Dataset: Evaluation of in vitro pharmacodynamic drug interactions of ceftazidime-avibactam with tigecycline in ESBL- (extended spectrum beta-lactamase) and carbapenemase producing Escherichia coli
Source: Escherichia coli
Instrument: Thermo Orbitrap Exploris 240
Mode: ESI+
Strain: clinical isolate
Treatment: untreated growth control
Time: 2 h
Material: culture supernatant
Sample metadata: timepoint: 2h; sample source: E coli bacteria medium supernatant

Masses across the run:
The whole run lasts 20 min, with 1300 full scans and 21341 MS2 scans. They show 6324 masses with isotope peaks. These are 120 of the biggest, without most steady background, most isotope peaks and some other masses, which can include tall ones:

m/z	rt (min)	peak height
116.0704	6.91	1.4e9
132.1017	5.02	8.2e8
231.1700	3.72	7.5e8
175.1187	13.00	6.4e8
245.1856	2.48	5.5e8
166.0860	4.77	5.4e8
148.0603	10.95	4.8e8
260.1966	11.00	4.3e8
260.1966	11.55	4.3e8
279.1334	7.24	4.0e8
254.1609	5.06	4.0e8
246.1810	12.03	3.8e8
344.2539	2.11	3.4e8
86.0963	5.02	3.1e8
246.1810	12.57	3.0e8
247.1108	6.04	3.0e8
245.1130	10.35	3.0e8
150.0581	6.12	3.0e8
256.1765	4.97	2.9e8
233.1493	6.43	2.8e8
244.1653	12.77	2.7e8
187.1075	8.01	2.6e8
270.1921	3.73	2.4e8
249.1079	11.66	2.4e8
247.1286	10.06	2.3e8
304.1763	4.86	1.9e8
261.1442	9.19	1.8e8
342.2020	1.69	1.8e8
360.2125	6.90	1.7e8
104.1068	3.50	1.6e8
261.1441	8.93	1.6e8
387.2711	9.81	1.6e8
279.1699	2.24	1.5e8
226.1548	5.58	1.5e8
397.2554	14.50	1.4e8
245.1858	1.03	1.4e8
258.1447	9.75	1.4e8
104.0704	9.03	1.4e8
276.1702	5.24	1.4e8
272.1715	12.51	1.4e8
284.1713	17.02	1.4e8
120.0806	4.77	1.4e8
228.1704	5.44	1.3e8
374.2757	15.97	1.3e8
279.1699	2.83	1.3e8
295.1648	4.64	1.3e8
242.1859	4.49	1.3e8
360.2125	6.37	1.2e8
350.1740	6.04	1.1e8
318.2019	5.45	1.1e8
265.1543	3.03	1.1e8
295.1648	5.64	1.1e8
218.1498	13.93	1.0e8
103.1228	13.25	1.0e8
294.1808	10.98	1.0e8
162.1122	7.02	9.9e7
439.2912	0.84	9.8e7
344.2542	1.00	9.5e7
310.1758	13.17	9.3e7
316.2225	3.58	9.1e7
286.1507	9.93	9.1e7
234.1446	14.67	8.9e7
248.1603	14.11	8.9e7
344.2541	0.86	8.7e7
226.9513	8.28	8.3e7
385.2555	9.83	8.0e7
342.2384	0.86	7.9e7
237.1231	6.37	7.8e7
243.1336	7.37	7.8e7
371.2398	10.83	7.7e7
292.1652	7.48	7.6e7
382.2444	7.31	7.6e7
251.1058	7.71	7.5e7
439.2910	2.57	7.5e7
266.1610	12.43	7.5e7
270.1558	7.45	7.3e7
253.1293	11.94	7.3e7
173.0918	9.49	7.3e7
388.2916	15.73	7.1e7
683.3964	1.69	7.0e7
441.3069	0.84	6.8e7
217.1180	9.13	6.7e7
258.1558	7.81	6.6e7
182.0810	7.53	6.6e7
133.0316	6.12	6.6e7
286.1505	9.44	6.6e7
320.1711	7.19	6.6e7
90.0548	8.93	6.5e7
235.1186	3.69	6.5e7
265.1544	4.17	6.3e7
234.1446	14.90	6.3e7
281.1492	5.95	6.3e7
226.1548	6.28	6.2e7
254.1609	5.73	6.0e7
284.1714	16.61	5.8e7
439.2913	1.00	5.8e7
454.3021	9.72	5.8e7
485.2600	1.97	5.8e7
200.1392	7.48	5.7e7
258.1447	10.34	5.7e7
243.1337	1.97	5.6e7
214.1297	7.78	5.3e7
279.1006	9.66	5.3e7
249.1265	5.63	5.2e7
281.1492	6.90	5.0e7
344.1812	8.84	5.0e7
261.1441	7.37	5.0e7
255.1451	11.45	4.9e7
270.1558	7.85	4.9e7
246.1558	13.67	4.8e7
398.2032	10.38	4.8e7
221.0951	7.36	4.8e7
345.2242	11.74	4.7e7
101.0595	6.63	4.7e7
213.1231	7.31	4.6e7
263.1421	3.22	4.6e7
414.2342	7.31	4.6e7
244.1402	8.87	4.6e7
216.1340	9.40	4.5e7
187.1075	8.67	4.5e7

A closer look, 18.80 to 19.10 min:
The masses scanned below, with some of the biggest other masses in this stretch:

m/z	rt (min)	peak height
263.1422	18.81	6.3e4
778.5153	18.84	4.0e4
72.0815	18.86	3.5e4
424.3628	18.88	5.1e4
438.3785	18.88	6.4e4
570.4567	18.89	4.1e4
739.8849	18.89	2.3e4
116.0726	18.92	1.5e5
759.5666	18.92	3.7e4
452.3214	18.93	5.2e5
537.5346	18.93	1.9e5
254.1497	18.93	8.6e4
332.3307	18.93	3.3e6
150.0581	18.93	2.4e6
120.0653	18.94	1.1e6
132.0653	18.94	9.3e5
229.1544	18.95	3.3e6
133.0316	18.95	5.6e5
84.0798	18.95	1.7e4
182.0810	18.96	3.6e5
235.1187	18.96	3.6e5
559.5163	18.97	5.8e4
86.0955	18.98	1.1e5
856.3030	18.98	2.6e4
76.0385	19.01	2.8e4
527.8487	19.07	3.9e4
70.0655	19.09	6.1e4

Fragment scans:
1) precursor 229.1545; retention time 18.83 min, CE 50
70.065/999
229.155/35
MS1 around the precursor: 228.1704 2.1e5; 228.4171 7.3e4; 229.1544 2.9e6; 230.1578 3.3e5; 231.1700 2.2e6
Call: Ion formula C11H21N2O3+; adduct and structure open. Estimated probability 0.95.
Ranked candidates for C11H20N2O3 [M+H]+: 0.11 Pro-ile, CCC(C)C(NC(=O)C1CCCN1)C(=O)O; 0.89 none of these

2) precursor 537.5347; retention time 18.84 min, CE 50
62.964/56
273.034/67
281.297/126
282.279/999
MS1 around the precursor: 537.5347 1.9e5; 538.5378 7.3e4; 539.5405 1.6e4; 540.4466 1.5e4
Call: Ion formula C34H69N2O2+; adduct and structure open. Estimated probability 1.00. Class: Fatty Acyls.

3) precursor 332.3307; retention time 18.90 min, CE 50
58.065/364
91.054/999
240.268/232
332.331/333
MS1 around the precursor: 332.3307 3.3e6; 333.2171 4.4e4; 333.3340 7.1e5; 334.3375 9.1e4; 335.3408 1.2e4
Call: [M]+ of C23H42N: Benzyl-dimethyl-tetradecylammonium, CCCCCCCCCCCCCC[N+](C)(C)Cc1ccccc1, or an isomer much like it. Estimated probability 0.97.

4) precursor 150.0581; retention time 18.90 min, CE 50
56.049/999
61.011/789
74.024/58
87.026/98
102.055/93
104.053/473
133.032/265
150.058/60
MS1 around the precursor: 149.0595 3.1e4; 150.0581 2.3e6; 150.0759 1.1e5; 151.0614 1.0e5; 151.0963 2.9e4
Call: The precursor loses H3N (ammonia) to 133.032, CH2O2 (formic acid (or H2O + CO)) to 104.053, CH4S (methanethiol) to 102.055. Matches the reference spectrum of Methionine. Formula C5H11NO2S, ion [M+H]+, structure CSCCC(N)C(=O)O. Compound class: Organic acids and derivatives / Carboxylic acids and derivatives.

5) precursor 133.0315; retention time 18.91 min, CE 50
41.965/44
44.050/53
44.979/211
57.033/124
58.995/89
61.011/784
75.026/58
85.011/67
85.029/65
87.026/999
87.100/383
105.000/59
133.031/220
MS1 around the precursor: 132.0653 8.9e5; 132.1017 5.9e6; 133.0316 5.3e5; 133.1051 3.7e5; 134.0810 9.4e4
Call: Mass differences fit CH2O2 to 87.026. C5H9O2S+; most likely C5H8O2S as [M+H]+. No structure assigned. Estimated probability 0.73.
Ranked candidates for C5H8O2S [M+H]+: 0.19 3-methylsulfanyloxolan-2-one, CSC1CCOC1=O; 0.81 none of these

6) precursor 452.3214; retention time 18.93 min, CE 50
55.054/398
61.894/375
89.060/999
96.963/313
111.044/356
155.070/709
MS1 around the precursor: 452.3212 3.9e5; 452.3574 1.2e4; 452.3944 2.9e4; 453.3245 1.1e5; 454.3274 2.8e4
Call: Likely Bis[2-(2-butoxyethoxy)ethyl] hexandioate, CCCCOCCOCCOC(=O)CCCCC(=O)OCCOCCOCCCC or a close isomer (C22H42O8, [M+NH4]+). Estimated probability 0.84.
Ranked candidates for C22H42O8 [M+NH4]+: 0.43 Bis[2-(2-butoxyethoxy)ethyl] hexandioate, CCCCOCCOCCOC(=O)CCCCC(=O)OCCOCCOCCCC; 0.04 bis[2-[2-(2-methylpropoxy)ethoxy]ethyl] hexanedioate, CC(C)COCCOCCOC(=O)CCCCC(=O)OCCOCCOCC(C)C; 0.53 none of these

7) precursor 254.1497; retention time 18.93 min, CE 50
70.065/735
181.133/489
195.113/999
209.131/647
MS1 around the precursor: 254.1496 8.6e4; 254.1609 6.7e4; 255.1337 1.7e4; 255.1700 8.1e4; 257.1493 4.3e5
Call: Best ion formula, uncertain: C12H20N3O3+. This scan alone may not settle the call. Estimated probability 0.69.

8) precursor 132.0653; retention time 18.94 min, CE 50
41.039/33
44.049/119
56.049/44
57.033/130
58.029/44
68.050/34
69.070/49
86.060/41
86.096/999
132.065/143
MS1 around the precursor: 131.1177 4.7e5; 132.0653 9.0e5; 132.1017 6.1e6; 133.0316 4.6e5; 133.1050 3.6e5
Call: Ion formula C5H10NO3+; adduct and structure open. Much of the strong signal is not assigned to this ion. The spectrum may be mixed.

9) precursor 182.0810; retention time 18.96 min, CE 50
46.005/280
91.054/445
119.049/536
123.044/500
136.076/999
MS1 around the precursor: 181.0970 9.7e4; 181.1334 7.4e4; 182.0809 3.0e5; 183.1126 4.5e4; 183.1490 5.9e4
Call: Mass differences fit CH2O2 to 136.076. Assigned product ions: 136.076 C8H10NO+, 123.044 C7H7O2+, 119.049 C8H7O+, 91.054 C7H7+. Tentatively Tyrosine, NC(Cc1ccc(O)cc1)C(=O)O or a related isomer (C9H11NO3, [M+H]+). Estimated probability 0.53.
Ranked candidates for C9H11NO3 [M+H]+: 0.37 Tyrosine, NC(Cc1ccc(O)cc1)C(=O)O; 0.04 3-Hydroxyphenylalanine, NC(Cc1cccc(O)c1)C(=O)O; 0.03 o-Tyrosine, NC(Cc1ccccc1O)C(=O)O; 0.56 none of these

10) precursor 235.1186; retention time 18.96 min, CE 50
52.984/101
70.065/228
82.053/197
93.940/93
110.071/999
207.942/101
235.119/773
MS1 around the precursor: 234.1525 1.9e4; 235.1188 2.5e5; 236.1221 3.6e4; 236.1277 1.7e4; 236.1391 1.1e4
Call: Peaks explained: 110.071 C5H8N3+, 70.065 C4H8N+. Likely Cyclo(his-pro), O=C1C(Cc2cnc[nH]2)N=C(O)C2CCCN12 (C11H14N4O2, [M+H]+). Estimated probability 0.83. Class: Carboxylic acids and derivatives.
Ranked candidates for C11H14N4O2 [M+H]+: 0.83 Cyclo(his-pro), O=C1C(Cc2cnc[nH]2)N=C(O)C2CCCN12; 0.17 none of these

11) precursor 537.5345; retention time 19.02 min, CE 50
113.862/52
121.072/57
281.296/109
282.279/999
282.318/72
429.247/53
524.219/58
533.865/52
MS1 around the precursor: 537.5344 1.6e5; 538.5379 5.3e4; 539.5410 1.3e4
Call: Tentatively N-[2-(hexadecanoylamino)ethyl]hexadecanamide, CCCCCCCCCCCCCCCC(=O)NCCNC(=O)CCCCCCCCCCCCCCC or a related isomer (C34H68N2O2, [M+H]+). This scan alone may not settle the call. Estimated probability 0.53.

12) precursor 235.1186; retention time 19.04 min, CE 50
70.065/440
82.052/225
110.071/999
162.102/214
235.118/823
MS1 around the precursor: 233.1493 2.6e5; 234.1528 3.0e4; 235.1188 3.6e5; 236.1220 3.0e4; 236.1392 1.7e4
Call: Likely Cyclo(his-pro), O=C1C(Cc2cnc[nH]2)N=C(O)C2CCCN12 (C11H14N4O2, [M+H]+). Estimated probability 0.86. Class: Carboxylic acids and derivatives.
Ranked candidates for C11H14N4O2 [M+H]+: 0.86 Cyclo(his-pro), O=C1C(Cc2cnc[nH]2)N=C(O)C2CCCN12; 0.14 none of these

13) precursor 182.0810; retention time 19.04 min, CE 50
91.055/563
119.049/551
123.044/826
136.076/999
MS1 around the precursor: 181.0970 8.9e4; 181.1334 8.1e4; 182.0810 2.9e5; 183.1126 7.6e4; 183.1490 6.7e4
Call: Mass differences fit CH2O2 to 136.076. Tentatively Tyrosine, NC(Cc1ccc(O)cc1)C(=O)O or a related isomer (C9H11NO3, [M+H]+). Estimated probability 0.53.
Ranked candidates for C9H11NO3 [M+H]+: 0.43 Tyrosine, NC(Cc1ccc(O)cc1)C(=O)O; 0.05 o-Tyrosine, NC(Cc1ccccc1O)C(=O)O; 0.05 3-Hydroxyphenylalanine, NC(Cc1cccc(O)c1)C(=O)O; 0.47 none of these

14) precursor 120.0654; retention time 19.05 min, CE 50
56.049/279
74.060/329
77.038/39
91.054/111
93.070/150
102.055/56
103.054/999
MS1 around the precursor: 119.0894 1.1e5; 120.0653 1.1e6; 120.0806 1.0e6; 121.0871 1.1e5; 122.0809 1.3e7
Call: Mass differences fit CH2O2 to 74.060, CH2O2 + H2O to 56.049. Ion formula C4H10NO3+; adduct and structure open.

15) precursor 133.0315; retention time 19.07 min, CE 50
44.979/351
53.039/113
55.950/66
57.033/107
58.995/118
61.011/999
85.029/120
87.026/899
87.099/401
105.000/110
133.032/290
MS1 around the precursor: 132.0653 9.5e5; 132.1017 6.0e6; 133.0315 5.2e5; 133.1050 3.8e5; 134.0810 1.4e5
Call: Mass differences fit C2H4 to 105.000, CH2O2 to 87.026, CH4S to 85.029. C5H9O2S+; most likely C5H8O2S as [M+H]+. No structure assigned. Estimated probability 0.73.
Ranked candidates for C5H8O2S [M+H]+: 0.19 3-methylsulfanyloxolan-2-one, CSC1CCOC1=O; 0.81 none of these

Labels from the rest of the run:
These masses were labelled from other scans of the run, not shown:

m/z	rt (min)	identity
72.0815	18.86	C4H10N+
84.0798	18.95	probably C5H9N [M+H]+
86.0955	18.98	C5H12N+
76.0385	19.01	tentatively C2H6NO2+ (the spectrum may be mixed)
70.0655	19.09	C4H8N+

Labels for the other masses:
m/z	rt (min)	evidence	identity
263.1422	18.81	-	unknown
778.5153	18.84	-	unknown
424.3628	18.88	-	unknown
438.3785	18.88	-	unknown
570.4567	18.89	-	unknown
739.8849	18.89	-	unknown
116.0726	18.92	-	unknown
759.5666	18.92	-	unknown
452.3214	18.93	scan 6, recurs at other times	likely Bis[2-(2-butoxyethoxy)ethyl] hexandioate or an isomer, C22H42O8 [M+NH4]+, usually a lab contaminant (perhaps background, or a peak's tail)
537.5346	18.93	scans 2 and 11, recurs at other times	tentatively N-[2-(hexadecanoylamino)ethyl]hexadecanamide or an isomer, C34H68N2O2 [M+H]+, usually a lab contaminant (perhaps background, or a peak's tail)
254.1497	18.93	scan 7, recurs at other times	tentatively C12H20N3O3+ (perhaps background, or a peak's tail)
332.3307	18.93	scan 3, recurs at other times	Benzyl-dimethyl-tetradecylammonium or an isomer, C23H42N [M]+, usually a lab contaminant (perhaps background, or a peak's tail)
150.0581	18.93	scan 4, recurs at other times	putatively Methionine, C5H11NO2S [M+H]+ (perhaps background, or a peak's tail)
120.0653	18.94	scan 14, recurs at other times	probably C4H10NO3+ (perhaps background, or a peak's tail)
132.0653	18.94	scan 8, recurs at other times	probably C5H10NO3+ (the spectrum may be mixed) (perhaps background, or a peak's tail)
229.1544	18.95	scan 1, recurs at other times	C11H21N2O3+ (perhaps background, or a peak's tail)
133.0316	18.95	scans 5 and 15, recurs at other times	probably C5H8O2S [M+H]+ (perhaps background, or a peak's tail)
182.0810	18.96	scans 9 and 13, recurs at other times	tentatively Tyrosine or an isomer, C9H11NO3 [M+H]+ (perhaps background, or a peak's tail)
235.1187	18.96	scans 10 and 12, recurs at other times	likely Cyclo(his-pro), C11H14N4O2 [M+H]+ (perhaps background, or a peak's tail)
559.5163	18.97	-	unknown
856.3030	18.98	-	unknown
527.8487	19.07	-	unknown